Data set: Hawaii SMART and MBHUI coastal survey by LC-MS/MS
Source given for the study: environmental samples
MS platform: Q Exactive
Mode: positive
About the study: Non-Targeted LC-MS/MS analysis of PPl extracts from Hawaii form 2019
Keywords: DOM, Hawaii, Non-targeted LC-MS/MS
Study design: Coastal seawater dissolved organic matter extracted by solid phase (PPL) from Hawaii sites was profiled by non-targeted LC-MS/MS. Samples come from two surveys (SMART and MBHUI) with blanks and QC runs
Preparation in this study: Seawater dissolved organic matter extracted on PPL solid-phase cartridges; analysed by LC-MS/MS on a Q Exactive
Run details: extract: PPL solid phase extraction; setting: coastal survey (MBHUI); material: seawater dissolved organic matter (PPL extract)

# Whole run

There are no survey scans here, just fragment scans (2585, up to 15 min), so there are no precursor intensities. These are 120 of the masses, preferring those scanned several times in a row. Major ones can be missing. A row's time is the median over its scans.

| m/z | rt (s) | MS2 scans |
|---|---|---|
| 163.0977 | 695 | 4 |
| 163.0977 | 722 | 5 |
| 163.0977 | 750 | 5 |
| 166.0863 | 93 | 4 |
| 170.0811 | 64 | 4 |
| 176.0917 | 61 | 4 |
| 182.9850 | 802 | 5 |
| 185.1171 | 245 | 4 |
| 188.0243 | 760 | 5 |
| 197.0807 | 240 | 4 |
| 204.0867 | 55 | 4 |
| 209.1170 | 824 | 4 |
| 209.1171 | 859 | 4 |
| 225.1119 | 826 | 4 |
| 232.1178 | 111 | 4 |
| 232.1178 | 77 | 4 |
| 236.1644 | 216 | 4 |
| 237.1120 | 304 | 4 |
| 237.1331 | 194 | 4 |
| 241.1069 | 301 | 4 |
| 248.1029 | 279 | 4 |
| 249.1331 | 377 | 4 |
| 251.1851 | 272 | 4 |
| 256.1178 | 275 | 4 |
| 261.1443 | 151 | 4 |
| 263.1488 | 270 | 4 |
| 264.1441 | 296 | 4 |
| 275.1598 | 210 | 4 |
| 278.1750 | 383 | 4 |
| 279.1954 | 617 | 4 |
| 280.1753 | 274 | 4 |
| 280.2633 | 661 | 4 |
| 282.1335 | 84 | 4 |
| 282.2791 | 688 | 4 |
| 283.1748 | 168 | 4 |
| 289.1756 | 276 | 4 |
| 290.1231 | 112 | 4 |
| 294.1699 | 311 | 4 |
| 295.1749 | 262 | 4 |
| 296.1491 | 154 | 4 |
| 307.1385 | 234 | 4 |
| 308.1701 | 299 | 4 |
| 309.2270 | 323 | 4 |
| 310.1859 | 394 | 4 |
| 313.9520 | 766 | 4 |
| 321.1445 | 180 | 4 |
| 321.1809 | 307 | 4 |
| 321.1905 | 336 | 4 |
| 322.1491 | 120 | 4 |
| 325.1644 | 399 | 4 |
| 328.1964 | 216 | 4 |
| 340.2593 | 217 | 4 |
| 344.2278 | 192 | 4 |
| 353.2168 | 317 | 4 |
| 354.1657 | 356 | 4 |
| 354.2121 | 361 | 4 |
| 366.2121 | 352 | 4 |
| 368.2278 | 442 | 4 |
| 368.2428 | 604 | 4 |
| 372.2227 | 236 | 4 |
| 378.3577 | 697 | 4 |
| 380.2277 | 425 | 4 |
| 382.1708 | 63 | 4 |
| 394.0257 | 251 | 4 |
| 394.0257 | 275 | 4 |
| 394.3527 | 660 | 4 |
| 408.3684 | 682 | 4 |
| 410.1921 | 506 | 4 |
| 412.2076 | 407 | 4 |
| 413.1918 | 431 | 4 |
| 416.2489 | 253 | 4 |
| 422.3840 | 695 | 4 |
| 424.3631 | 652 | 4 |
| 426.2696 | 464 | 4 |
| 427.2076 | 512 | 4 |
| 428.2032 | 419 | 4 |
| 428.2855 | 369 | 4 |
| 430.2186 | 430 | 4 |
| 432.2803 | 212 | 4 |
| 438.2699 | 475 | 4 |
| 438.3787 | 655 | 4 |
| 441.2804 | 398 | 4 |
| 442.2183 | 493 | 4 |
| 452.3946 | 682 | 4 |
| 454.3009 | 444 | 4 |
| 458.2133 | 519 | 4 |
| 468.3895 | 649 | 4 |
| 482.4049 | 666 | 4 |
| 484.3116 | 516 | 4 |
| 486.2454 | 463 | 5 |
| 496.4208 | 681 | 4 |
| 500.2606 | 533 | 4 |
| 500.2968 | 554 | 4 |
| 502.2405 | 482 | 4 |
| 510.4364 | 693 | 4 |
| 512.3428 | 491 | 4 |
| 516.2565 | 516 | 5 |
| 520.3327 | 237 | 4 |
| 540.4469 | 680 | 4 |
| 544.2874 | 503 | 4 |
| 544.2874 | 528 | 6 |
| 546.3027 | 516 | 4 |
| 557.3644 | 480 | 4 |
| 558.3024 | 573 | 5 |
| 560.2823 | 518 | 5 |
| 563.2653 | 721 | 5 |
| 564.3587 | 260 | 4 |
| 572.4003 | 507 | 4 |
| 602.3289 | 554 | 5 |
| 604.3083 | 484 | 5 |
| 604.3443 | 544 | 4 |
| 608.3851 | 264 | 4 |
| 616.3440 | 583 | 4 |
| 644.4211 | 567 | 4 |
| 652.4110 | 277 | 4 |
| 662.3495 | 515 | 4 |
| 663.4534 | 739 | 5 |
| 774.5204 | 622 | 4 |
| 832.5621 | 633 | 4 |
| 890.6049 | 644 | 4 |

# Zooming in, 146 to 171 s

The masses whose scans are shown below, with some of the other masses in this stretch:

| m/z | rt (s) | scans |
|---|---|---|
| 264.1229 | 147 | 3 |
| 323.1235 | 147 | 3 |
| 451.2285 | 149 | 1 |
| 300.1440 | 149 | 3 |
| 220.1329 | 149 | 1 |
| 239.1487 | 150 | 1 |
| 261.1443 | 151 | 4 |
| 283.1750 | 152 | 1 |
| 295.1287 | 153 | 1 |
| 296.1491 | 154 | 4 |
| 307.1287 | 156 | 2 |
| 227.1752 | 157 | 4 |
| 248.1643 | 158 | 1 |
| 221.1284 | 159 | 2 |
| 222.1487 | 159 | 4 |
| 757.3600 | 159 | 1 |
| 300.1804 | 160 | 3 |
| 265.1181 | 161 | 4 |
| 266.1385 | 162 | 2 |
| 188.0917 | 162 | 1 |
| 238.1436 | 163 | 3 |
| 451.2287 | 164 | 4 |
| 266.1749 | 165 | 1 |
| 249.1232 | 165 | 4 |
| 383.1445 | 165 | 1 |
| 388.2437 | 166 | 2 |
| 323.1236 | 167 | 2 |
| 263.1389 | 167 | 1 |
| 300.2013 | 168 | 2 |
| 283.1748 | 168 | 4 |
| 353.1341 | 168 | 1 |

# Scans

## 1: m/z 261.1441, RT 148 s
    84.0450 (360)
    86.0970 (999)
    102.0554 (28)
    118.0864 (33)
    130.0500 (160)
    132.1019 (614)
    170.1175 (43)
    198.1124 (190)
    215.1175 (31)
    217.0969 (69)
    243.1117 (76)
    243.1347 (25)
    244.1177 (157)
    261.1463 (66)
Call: [M+H]+, C11H20N2O5, CC(C)CC(N=C(O)CCC(N)C(=O)O)C(=O)O, gamma-Glutamylleucine [level 2] No standard was run, so an isomer is possible.
Peak assignments: 261.1463 = C11H21N2O5+ (precursor) | 244.1177 = C11H18NO5+ (loss of NH3) | 243.1347 = C11H19N2O4+ (loss of H2O) | 198.1124 = C10H16NO3+ (loss of CH5NO2) | 170.1175 = C9H16NO2+ (loss of C2H5NO3) | 132.1019 = C6H14NO2+ (loss of C5H7NO3) | 130.0500 = C5H8NO3+ (loss of C6H13NO2) | 102.0554 = C4H8NO2+ (loss of C7H13NO3) | 86.0970 = C5H12N+ (loss of C6H9NO5) | 84.0450 = C4H6NO+ (loss of C7H15NO4)

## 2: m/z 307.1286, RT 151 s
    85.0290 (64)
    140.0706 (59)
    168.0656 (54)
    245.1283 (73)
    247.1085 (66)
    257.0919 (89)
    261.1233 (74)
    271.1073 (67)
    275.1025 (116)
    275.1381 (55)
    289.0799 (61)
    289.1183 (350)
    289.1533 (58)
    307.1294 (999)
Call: Ion formula C15H19N2O5+; adduct and structure open. Confidence 0.96.
Peak assignments: 307.1294 = C15H19N2O5+ (precursor) | 289.1183 = C15H17N2O4+ (loss of H2O) | 275.1025 = C14H15N2O4+ (loss of CH4O) | 261.1233 = C14H17N2O3+ (loss of CH2O2) | 257.0919 = C14H13N2O3+ | 247.1085 = C13H15N2O3+ (loss of C2H4O2) | 245.1283 = C14H17N2O2+ (loss of CH2O3) | 168.0656 = C8H10NO3+ (loss of C7H9NO2) | 140.0706 = C7H10NO2+ (loss of C8H9NO3) | 85.0290 = C4H5O2+

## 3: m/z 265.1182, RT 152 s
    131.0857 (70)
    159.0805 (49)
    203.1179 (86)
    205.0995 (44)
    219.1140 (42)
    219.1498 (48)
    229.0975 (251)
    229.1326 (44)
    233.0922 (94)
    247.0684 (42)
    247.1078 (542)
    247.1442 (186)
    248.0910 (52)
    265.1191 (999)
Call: Ion formula C13H17N2O4+; adduct and structure open. Confidence 0.99.
Peak assignments: 265.1191 = C13H17N2O4+ (precursor) | 247.1078 = C13H15N2O3+ (loss of H2O) | 233.0922 = C12H13N2O3+ (loss of CH4O) | 229.0975 = C13H13N2O2+ (loss of 2 H2O) | 219.1140 = C12H15N2O2+ (loss of CH2O2) | 203.1179 = C12H15N2O+ (loss of CH2O3) | 159.0805 = C11H11O+ (loss of C2H6N2O3) | 131.0857 = C10H11+ (loss of C3H6N2O4)

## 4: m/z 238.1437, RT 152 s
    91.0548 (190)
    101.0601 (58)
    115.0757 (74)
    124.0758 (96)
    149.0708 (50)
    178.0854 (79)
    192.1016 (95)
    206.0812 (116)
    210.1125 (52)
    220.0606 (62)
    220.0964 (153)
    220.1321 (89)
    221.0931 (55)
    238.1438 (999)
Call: Likely formula C13H19NO3 ([M+H]+, ion C13H20NO3+). Confidence 0.93.
Peak assignments: 238.1438 = C13H20NO3+ (precursor) | 210.1125 = C11H16NO3+ (loss of C2H4) | 192.1016 = C11H14NO2+ (loss of C2H6O) | 124.0758 = C7H10NO+ (loss of C6H10O2) | 115.0757 = C6H11O2+ (loss of C7H9NO) | 101.0601 = C5H9O2+ (loss of C8H11NO) | 91.0548 = C7H7+ (loss of C6H13NO3)

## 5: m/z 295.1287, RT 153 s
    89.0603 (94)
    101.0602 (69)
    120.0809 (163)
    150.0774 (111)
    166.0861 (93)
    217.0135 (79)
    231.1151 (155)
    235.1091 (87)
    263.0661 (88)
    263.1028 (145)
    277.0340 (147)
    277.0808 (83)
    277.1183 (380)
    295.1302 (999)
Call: Likely formula C14H18N2O5 ([M+H]+, ion C14H19N2O5+). Confidence 0.87.
Peak assignments: 295.1302 = C14H19N2O5+ (precursor) | 277.1183 = C14H17N2O4+ (loss of H2O) | 263.1028 = C13H15N2O4+ (loss of CH4O) | 235.1091 = C12H15N2O3+ (loss of C2H4O2) | 166.0861 = C9H12NO2+ (loss of C5H7NO3) | 150.0774 = C5H12NO4+ (loss of C9H7NO) | 120.0809 = C8H10N+ (loss of C6H9NO5) | 101.0602 = C5H9O2+ (loss of C9H10N2O3) | 89.0603 = C4H9O2+

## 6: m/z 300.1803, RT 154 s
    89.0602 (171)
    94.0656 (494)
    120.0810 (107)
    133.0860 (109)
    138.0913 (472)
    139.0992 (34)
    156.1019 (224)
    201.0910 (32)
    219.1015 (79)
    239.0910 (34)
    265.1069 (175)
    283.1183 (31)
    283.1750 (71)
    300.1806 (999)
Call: C15H25NO5, [M+H]+: Rinderine or an isomer (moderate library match). CC(C)C(O)(C(=O)OCC1=CCN2CCC(O)C12)C(C)O.
Peak assignments: 300.1806 = C15H26NO5+ (precursor) | 156.1019 = C8H14NO2+ (loss of C7H12O3) | 138.0913 = C8H12NO+ (loss of C7H14O4) | 120.0810 = C8H10N+ (loss of C7H16O5) | 94.0656 = C6H8N+

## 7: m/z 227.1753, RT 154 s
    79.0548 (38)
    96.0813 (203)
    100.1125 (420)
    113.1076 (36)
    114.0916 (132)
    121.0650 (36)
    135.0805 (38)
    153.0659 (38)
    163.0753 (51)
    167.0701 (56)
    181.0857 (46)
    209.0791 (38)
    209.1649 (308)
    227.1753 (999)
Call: Ion formula C12H23N2O2+; adduct and structure open. Confidence 0.99.
Peak assignments: 227.1753 = C12H23N2O2+ (precursor) | 209.1649 = C12H21N2O+ (loss of H2O) | 135.0805 = C9H11O+ | 121.0650 = C8H9O+ | 114.0916 = C6H12NO+ (loss of C6H11NO) | 113.1076 = C6H13N2+ (loss of C6H10O2) | 100.1125 = C6H14N+ (loss of C6H9NO2) | 96.0813 = C6H10N+ (loss of C6H13NO2) | 79.0548 = C6H7+ (loss of C6H16N2O2)

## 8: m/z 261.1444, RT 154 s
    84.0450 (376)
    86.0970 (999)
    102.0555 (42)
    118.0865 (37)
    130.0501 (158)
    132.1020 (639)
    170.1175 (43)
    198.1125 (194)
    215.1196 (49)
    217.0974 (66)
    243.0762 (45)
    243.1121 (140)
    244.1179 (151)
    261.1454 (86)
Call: Formula C11H20N2O5, ion [M+H]+. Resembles gamma-Glutamylleucine (C(C)(C)CC(N=C(O)CCC(N)C(=O)O)C(=O)O) but not peak for peak; possibly an isomer. (Carboxylic acids and derivatives).
Peak assignments: 261.1454 = C11H21N2O5+ (precursor) | 244.1179 = C11H18NO5+ (loss of NH3) | 198.1125 = C10H16NO3+ (loss of CH5NO2) | 170.1175 = C9H16NO2+ (loss of C2H5NO3) | 132.1020 = C6H14NO2+ (loss of C5H7NO3) | 130.0501 = C5H8NO3+ (loss of C6H13NO2) | 102.0555 = C4H8NO2+ (loss of C7H13NO3) | 86.0970 = C5H12N+ (loss of C6H9NO5) | 84.0450 = C4H6NO+ (loss of C7H15NO4)

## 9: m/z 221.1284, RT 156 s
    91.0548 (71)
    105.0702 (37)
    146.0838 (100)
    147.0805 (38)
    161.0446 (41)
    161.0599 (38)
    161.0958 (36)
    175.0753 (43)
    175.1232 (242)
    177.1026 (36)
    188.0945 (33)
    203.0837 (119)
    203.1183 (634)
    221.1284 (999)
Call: Likely formula C12H16N2O2 ([M+H]+, ion C12H17N2O2+). Confidence 0.73.
Peak assignments: 221.1284 = C12H17N2O2+ (precursor) | 203.1183 = C12H15N2O+ (loss of H2O) | 177.1026 = C10H13N2O+ (loss of C2H4O) | 175.1232 = C11H15N2+ (loss of CH2O2) | 175.0753 = C11H11O2+ (loss of CH6N2) | 161.0958 = C11H13O+ (loss of CH4N2O) | 161.0599 = C10H9O2+ (loss of C2H8N2) | 147.0805 = C10H11O+ (loss of C2H6N2O) | 146.0838 = C9H10N2+• | 105.0702 = C8H9+ (loss of C4H8N2O2) | 91.0548 = C7H7+ (loss of C5H10N2O2)

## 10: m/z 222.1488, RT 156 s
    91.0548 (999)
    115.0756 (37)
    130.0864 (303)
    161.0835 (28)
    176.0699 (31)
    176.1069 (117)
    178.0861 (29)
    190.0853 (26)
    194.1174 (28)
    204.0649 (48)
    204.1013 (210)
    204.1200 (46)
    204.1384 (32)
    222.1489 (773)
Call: Ion formula C13H20NO2+; adduct and structure open. Confidence 1.00.
Peak assignments: 222.1489 = C13H20NO2+ (precursor) | 176.1069 = C11H14NO+ (loss of C2H6O) | 130.0864 = C6H12NO2+ (loss of C7H8) | 91.0548 = C7H7+ (loss of C6H13NO2)

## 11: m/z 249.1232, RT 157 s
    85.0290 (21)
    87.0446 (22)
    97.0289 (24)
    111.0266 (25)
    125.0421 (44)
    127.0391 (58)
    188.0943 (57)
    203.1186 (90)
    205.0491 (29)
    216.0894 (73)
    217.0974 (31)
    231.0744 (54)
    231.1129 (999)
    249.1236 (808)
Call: Ion formula C13H17N2O3+; adduct and structure open. Confidence 1.00.
Peak assignments: 249.1236 = C13H17N2O3+ (precursor) | 231.1129 = C13H15N2O2+ (loss of H2O) | 203.1186 = C12H15N2O+ (loss of CH2O2) | 127.0391 = C6H7O3+ (loss of C7H10N2)

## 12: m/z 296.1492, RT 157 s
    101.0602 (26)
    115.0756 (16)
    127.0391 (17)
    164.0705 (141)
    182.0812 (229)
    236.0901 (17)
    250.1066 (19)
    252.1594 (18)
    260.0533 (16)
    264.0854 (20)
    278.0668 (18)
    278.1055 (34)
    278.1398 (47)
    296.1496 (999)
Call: Ion formula C15H22NO5+; adduct and structure open. Confidence 1.00.
Peak assignments: 296.1496 = C15H22NO5+ (precursor) | 278.1398 = C15H20NO4+ (loss of H2O) | 252.1594 = C14H22NO3+ (loss of CO2) | 182.0812 = C9H12NO3+ (loss of C6H10O2) | 164.0705 = C9H10NO2+ (loss of C6H12O3) | 127.0391 = C6H7O3+ (loss of C9H15NO2) | 115.0756 = C6H11O2+ (loss of C9H11NO3) | 101.0602 = C5H9O2+ (loss of C10H13NO3)

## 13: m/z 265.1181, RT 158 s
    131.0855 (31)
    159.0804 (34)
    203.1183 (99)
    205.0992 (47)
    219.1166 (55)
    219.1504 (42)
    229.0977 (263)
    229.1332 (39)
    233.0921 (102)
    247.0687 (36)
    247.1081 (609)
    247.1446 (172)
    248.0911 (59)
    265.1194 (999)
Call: Ion formula C13H17N2O4+; adduct and structure open. Confidence 0.99.
Peak assignments: 265.1194 = C13H17N2O4+ (precursor) | 247.1081 = C13H15N2O3+ (loss of H2O) | 233.0921 = C12H13N2O3+ (loss of CH4O) | 229.0977 = C13H13N2O2+ (loss of 2 H2O) | 203.1183 = C12H15N2O+ (loss of CH2O3) | 159.0804 = C11H11O+ (loss of C2H6N2O3) | 131.0855 = C10H11+ (loss of C3H6N2O4)

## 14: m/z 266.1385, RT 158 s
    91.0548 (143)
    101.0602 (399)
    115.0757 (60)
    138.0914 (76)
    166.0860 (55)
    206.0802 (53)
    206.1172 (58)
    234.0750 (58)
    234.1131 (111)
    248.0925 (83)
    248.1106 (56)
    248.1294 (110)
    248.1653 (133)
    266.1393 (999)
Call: Ion formula C14H20NO4+; adduct and structure open. Confidence 1.00.
Peak assignments: 266.1393 = C14H20NO4+ (precursor) | 248.1294 = C14H18NO3+ (loss of H2O) | 234.1131 = C13H16NO3+ (loss of CH4O) | 166.0860 = C9H12NO2+ (loss of C5H8O2) | 138.0914 = C8H12NO+ (loss of C6H8O3) | 115.0757 = C6H11O2+ (loss of C8H9NO2) | 101.0602 = C5H9O2+ (loss of C9H11NO2) | 91.0548 = C7H7+ (loss of C7H13NO4)

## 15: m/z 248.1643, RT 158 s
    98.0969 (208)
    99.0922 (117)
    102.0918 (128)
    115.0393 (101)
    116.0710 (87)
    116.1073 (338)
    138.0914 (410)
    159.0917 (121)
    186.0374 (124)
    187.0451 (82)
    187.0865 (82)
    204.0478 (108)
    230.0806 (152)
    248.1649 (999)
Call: Likely formula C15H21NO2 ([M+H]+, ion C15H22NO2+). Confidence 0.81.
Peak assignments: 248.1649 = C15H22NO2+ (precursor) | 138.0914 = C8H12NO+ (loss of C7H10O) | 116.1073 = C6H14NO+ (loss of C9H8O) | 116.0710 = C5H10NO2+ (loss of C10H12) | 102.0918 = C5H12NO+ (loss of C10H10O) | 98.0969 = C6H12N+ (loss of C9H10O2)

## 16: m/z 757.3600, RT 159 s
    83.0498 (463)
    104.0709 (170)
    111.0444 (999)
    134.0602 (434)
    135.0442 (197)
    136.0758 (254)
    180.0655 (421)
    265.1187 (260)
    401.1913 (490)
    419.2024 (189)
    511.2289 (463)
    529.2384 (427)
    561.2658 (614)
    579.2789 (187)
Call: Fragments with one fitting formula: 136.0758 C8H10NO+, 134.0602 C8H8NO+, 111.0444 C6H7O2+, 104.0709 C4H10NO2+, 83.0498 C5H7O+. Often a marker: 136.0758 (tyrosine immonium); isomers are possible.

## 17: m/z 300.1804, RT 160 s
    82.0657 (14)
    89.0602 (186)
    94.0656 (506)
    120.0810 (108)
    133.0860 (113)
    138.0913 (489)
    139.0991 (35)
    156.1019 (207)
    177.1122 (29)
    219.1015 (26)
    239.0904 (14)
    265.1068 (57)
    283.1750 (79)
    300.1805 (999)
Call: [M+H]+ of C15H25NO5. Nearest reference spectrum Rinderine, CC(C)C(O)(C(=O)OCC1=CCN2CCC(O)C12)C(C)O; the fit is partial, so an isomer is as likely.
Peak assignments: 300.1805 = C15H26NO5+ (precursor) | 156.1019 = C8H14NO2+ (loss of C7H12O3) | 138.0913 = C8H12NO+ (loss of C7H14O4) | 120.0810 = C8H10N+ (loss of C7H16O5) | 94.0656 = C6H8N+ | 82.0657 = C5H8N+

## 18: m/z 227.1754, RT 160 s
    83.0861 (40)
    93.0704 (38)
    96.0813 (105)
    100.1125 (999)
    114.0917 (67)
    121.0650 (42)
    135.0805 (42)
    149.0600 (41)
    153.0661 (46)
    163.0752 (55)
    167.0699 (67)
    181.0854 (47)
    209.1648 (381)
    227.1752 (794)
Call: Ion formula C12H23N2O2+; adduct and structure open. Confidence 0.98.
Peak assignments: 227.1752 = C12H23N2O2+ (precursor) | 209.1648 = C12H21N2O+ (loss of H2O) | 135.0805 = C9H11O+ | 121.0650 = C8H9O+ | 114.0917 = C6H12NO+ (loss of C6H11NO) | 100.1125 = C6H14N+ (loss of C6H9NO2) | 96.0813 = C6H10N+ (loss of C6H13NO2)
Ranked candidates for C12H22N2O2 [M+H]+: 1,8-diazacyclotetradecane-2,7-dione, O=C1CCCCC(=O)NCCCCCCN1 0.41 | not listed 0.59

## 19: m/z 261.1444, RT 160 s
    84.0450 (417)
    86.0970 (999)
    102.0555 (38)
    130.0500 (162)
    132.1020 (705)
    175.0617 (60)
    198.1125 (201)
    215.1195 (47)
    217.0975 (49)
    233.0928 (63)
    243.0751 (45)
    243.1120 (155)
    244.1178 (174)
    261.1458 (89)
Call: C11H20N2O5, [M+H]+: gamma-Glutamylleucine or an isomer (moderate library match). CC(C)CC(N=C(O)CCC(N)C(=O)O)C(=O)O. Class: Organic acids and derivatives > Carboxylic acids and derivatives.
Peak assignments: 261.1458 = C11H21N2O5+ (precursor) | 244.1178 = C11H18NO5+ (loss of NH3) | 198.1125 = C10H16NO3+ (loss of CH5NO2) | 132.1020 = C6H14NO2+ (loss of C5H7NO3) | 130.0500 = C5H8NO3+ (loss of C6H13NO2) | 102.0555 = C4H8NO2+ (loss of C7H13NO3) | 86.0970 = C5H12N+ (loss of C6H9NO5) | 84.0450 = C4H6NO+ (loss of C7H15NO4)

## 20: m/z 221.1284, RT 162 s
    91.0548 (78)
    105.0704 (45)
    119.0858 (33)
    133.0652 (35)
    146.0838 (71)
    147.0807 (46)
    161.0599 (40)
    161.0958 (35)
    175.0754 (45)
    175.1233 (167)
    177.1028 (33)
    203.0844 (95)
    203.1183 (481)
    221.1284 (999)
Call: Likely formula C12H16N2O2 ([M+H]+, ion C12H17N2O2+). Confidence 0.72.
Peak assignments: 221.1284 = C12H17N2O2+ (precursor) | 203.1183 = C12H15N2O+ (loss of H2O) | 177.1028 = C10H13N2O+ (loss of C2H4O) | 175.1233 = C11H15N2+ (loss of CH2O2) | 175.0754 = C11H11O2+ (loss of CH6N2) | 161.0958 = C11H13O+ (loss of CH4N2O) | 161.0599 = C10H9O2+ (loss of C2H8N2) | 147.0807 = C10H11O+ (loss of C2H6N2O) | 146.0838 = C9H10N2+• | 133.0652 = C9H9O+ (loss of C3H8N2O) | 119.0858 = C9H11+ (loss of C3H6N2O2) | 105.0704 = C8H9+ (loss of C4H8N2O2) | 91.0548 = C7H7+ (loss of C5H10N2O2)

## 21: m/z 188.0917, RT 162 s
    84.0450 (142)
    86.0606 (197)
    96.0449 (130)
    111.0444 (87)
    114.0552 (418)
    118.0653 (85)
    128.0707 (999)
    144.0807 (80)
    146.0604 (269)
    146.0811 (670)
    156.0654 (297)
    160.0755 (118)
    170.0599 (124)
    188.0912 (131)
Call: Ion formula C8H14NO4+; adduct and structure open. Confidence 1.00. Likely class: Organooxygen compounds.
Peak assignments: 188.0912 = C8H14NO4+ (precursor) | 156.0654 = C7H10NO3+ (loss of CH4O) | 146.0811 = C6H12NO3+ (loss of C2H2O) | 128.0707 = C6H10NO2+ (loss of C2H4O2) | 114.0552 = C5H8NO2+ (loss of C3H6O2) | 111.0444 = C6H7O2+ (loss of C2H7NO2) | 96.0449 = C5H6NO+ (loss of C3H8O3) | 86.0606 = C4H8NO+ (loss of C4H6O3) | 84.0450 = C4H6NO+ (loss of C4H8O3)

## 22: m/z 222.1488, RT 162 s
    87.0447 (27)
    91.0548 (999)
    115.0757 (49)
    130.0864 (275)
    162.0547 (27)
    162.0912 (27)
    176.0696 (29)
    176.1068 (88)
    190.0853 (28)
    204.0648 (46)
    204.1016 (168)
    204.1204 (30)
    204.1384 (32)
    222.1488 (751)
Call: Ion formula C13H20NO2+; adduct and structure open. Confidence 1.00.
Peak assignments: 222.1488 = C13H20NO2+ (precursor) | 176.1068 = C11H14NO+ (loss of C2H6O) | 130.0864 = C6H12NO2+ (loss of C7H8) | 115.0757 = C6H11O2+ (loss of C7H9N) | 91.0548 = C7H7+ (loss of C6H13NO2)

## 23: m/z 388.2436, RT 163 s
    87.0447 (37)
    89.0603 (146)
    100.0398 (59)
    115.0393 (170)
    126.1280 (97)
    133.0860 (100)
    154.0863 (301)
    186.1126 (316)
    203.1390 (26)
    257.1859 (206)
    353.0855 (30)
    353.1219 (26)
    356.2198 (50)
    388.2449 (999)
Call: Ion formula C18H34N3O6+; adduct and structure open. Confidence 0.99. Likely class: Carboxylic acids and derivatives.
Peak assignments: 388.2449 = C18H34N3O6+ (precursor) | 356.2198 = C17H30N3O5+ (loss of CH4O) | 257.1859 = C13H25N2O3+ (loss of C5H9NO3) | 203.1390 = C9H19N2O3+ (loss of C9H15NO3) | 186.1126 = C9H16NO3+ | 154.0863 = C8H12NO2+ | 133.0860 = C6H13O3+ | 126.1280 = C8H16N+ | 115.0393 = C5H7O3+ | 100.0398 = C4H6NO2+ | 89.0603 = C4H9O2+ | 87.0447 = C4H7O2+

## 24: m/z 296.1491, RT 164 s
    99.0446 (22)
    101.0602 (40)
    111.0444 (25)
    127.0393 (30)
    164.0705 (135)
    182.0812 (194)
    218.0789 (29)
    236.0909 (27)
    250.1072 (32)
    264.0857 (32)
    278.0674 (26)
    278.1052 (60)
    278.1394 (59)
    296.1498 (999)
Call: Ion formula C15H22NO5+; adduct and structure open. Confidence 1.00.
Peak assignments: 296.1498 = C15H22NO5+ (precursor) | 278.1394 = C15H20NO4+ (loss of H2O) | 250.1072 = C13H16NO4+ (loss of C2H6O) | 182.0812 = C9H12NO3+ (loss of C6H10O2) | 164.0705 = C9H10NO2+ (loss of C6H12O3) | 127.0393 = C6H7O3+ (loss of C9H15NO2) | 111.0444 = C6H7O2+ (loss of C9H15NO3) | 101.0602 = C5H9O2+ (loss of C10H13NO3) | 99.0446 = C5H7O2+ (loss of C10H15NO3)

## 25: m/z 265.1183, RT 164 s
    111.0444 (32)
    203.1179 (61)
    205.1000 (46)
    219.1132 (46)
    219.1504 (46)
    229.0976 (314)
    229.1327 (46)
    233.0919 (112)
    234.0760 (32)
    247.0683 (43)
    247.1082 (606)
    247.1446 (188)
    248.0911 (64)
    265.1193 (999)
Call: Ion formula C13H17N2O4+; adduct and structure open. Confidence 0.99.
Peak assignments: 265.1193 = C13H17N2O4+ (precursor) | 247.1082 = C13H15N2O3+ (loss of H2O) | 234.0760 = C12H12NO4+ (loss of CH5N) | 233.0919 = C12H13N2O3+ (loss of CH4O) | 229.0976 = C13H13N2O2+ (loss of 2 H2O) | 219.1132 = C12H15N2O2+ (loss of CH2O2) | 203.1179 = C12H15N2O+ (loss of CH2O3) | 111.0444 = C6H7O2+ (loss of C7H10N2O2)

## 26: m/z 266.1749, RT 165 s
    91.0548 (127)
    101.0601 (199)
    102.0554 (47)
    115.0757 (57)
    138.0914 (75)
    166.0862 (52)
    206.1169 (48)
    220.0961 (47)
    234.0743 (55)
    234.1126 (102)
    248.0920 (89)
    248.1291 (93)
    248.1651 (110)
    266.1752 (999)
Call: Likely formula C15H23NO3 ([M+H]+, ion C15H24NO3+).

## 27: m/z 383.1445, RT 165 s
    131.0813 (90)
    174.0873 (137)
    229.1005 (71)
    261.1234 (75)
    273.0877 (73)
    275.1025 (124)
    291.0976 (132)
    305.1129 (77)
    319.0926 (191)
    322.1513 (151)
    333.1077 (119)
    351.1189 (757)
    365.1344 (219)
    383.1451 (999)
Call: Likely formula C17H22N2O8 ([M+H]+, ion C17H23N2O8+). Confidence 0.89.
Peak assignments: 383.1451 = C17H23N2O8+ (precursor) | 351.1189 = C16H19N2O7+ (loss of CH4O) | 319.0926 = C15H15N2O6+ | 291.0976 = C14H15N2O5+ (loss of C3H8O3) | 275.1025 = C14H15N2O4+ (loss of C3H8O4) | 273.0877 = C14H13N2O4+ | 261.1234 = C14H17N2O3+ (loss of C3H6O5) | 131.0813 = C5H11N2O2+

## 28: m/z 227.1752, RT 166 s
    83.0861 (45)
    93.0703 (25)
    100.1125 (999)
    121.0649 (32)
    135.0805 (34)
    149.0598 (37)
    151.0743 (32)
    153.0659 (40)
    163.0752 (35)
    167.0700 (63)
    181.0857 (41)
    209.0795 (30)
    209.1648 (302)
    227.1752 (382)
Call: [M+H]+ of C12H22N2O2; best candidate, uncertain: 1,8-diazacyclotetradecane-2,7-dione, O=C1CCCCC(=O)NCCCCCCN1. Confidence 0.60.
Peak assignments: 227.1752 = C12H23N2O2+ (precursor) | 209.1648 = C12H21N2O+ (loss of H2O) | 100.1125 = C6H14N+ (loss of C6H9NO2) | 83.0861 = C6H11+ (loss of C6H12N2O2)
Ranked candidates for C12H22N2O2 [M+H]+: 1,8-diazacyclotetradecane-2,7-dione, O=C1CCCCC(=O)NCCCCCCN1 0.60 | not listed 0.40

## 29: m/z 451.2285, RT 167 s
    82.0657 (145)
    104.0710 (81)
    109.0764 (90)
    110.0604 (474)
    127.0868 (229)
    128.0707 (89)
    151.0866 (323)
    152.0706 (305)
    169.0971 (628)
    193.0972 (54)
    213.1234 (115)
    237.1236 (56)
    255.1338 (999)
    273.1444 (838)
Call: Fragments with one fitting formula: 151.0866 C8H11N2O+, 128.0707 C6H10NO2+, 127.0868 C6H11N2O+, 110.0604 C6H8NO+, 109.0764 C6H9N2+, 104.0710 C4H10NO2+, 82.0657 C5H8N+.

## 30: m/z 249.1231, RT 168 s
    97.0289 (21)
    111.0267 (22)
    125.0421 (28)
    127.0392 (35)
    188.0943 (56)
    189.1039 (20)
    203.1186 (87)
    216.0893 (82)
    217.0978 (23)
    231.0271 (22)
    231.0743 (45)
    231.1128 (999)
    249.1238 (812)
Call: Likely formula C13H16N2O3 ([M+H]+, ion C13H17N2O3+). Confidence 0.71.
Peak assignments: 249.1238 = C13H17N2O3+ (precursor) | 231.1128 = C13H15N2O2+ (loss of H2O) | 203.1186 = C12H15N2O+ (loss of CH2O2)
Ranked candidates for C13H16N2O3 [M+H]+: CC1=C(N2CC2)C(=O)C(CCO)=C(N2CC2)C1=O 0.07 | Cc1c(CO)c2c(n1C)C(=O)C=C(N(C)C)C2=O 0.07 | not listed 0.86

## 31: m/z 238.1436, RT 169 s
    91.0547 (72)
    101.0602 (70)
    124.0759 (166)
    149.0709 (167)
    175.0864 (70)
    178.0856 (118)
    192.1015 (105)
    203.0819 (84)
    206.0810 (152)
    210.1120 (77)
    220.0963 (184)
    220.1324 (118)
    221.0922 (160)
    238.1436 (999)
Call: Ion formula probably C13H20NO3+.

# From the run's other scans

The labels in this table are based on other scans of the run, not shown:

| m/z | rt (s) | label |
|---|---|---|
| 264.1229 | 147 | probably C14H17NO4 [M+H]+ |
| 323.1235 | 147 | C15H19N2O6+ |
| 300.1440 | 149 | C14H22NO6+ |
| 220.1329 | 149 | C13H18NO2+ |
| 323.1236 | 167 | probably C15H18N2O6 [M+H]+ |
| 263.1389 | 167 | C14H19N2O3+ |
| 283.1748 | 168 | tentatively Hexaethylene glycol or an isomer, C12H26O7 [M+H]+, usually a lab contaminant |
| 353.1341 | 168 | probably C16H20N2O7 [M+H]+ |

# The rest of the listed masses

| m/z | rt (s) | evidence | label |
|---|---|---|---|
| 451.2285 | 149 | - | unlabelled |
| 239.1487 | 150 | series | likely an ethoxylated polymer, one of a series 44.026 Da apart in neutral mass |
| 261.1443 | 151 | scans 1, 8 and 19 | putatively gamma-Glutamylleucine or an isomer, C11H20N2O5 [M+H]+ |
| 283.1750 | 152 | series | likely an ethoxylated polymer, one of a series 44.026 Da apart in neutral mass |
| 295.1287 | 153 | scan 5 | probably C14H18N2O5 [M+H]+ |
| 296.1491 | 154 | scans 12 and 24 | C15H22NO5+ |
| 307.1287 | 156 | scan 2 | C15H19N2O5+ |
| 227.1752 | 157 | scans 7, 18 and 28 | tentatively 1,8-diazacyclotetradecane-2,7-dione, C12H22N2O2 [M+H]+, usually a lab contaminant |
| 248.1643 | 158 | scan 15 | probably C15H21NO2 [M+H]+ |
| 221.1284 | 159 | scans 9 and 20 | probably C12H16N2O2 [M+H]+ |
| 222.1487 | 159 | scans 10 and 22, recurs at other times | C13H20NO2+ (perhaps background, or a peak's tail) |
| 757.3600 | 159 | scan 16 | unlabelled |
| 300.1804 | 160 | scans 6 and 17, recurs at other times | tentatively Rinderine or an isomer, C15H25NO5 [M+H]+ (perhaps background, or a peak's tail) |
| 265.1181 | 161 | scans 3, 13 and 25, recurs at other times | C13H17N2O4+ (perhaps background, or a peak's tail) |
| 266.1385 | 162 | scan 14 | C14H20NO4+ |
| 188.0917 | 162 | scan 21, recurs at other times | C8H14NO4+ (perhaps background, or a peak's tail) |
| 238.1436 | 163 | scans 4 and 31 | probably C13H19NO3 [M+H]+ |
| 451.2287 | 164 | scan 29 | unlabelled |
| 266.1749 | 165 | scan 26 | probably C15H23NO3 [M+H]+ |
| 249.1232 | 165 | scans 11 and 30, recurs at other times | probably C13H16N2O3 [M+H]+ (perhaps background, or a peak's tail) |
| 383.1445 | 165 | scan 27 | probably C17H22N2O8 [M+H]+ |
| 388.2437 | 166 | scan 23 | C18H34N3O6+ |
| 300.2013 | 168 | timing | probably [M+NH4]+ of the molecule that gives 283.1748 (tentatively Hexaethylene glycol or an isomer), usually a lab contaminant |

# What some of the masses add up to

- At 168 s, 2 masses probably come from one molecule, tentatively Hexaethylene glycol or an isomer (C12H26O7), usually a lab contaminant: 283.1748 [M+H]+ and 300.2013 [M+NH4]+.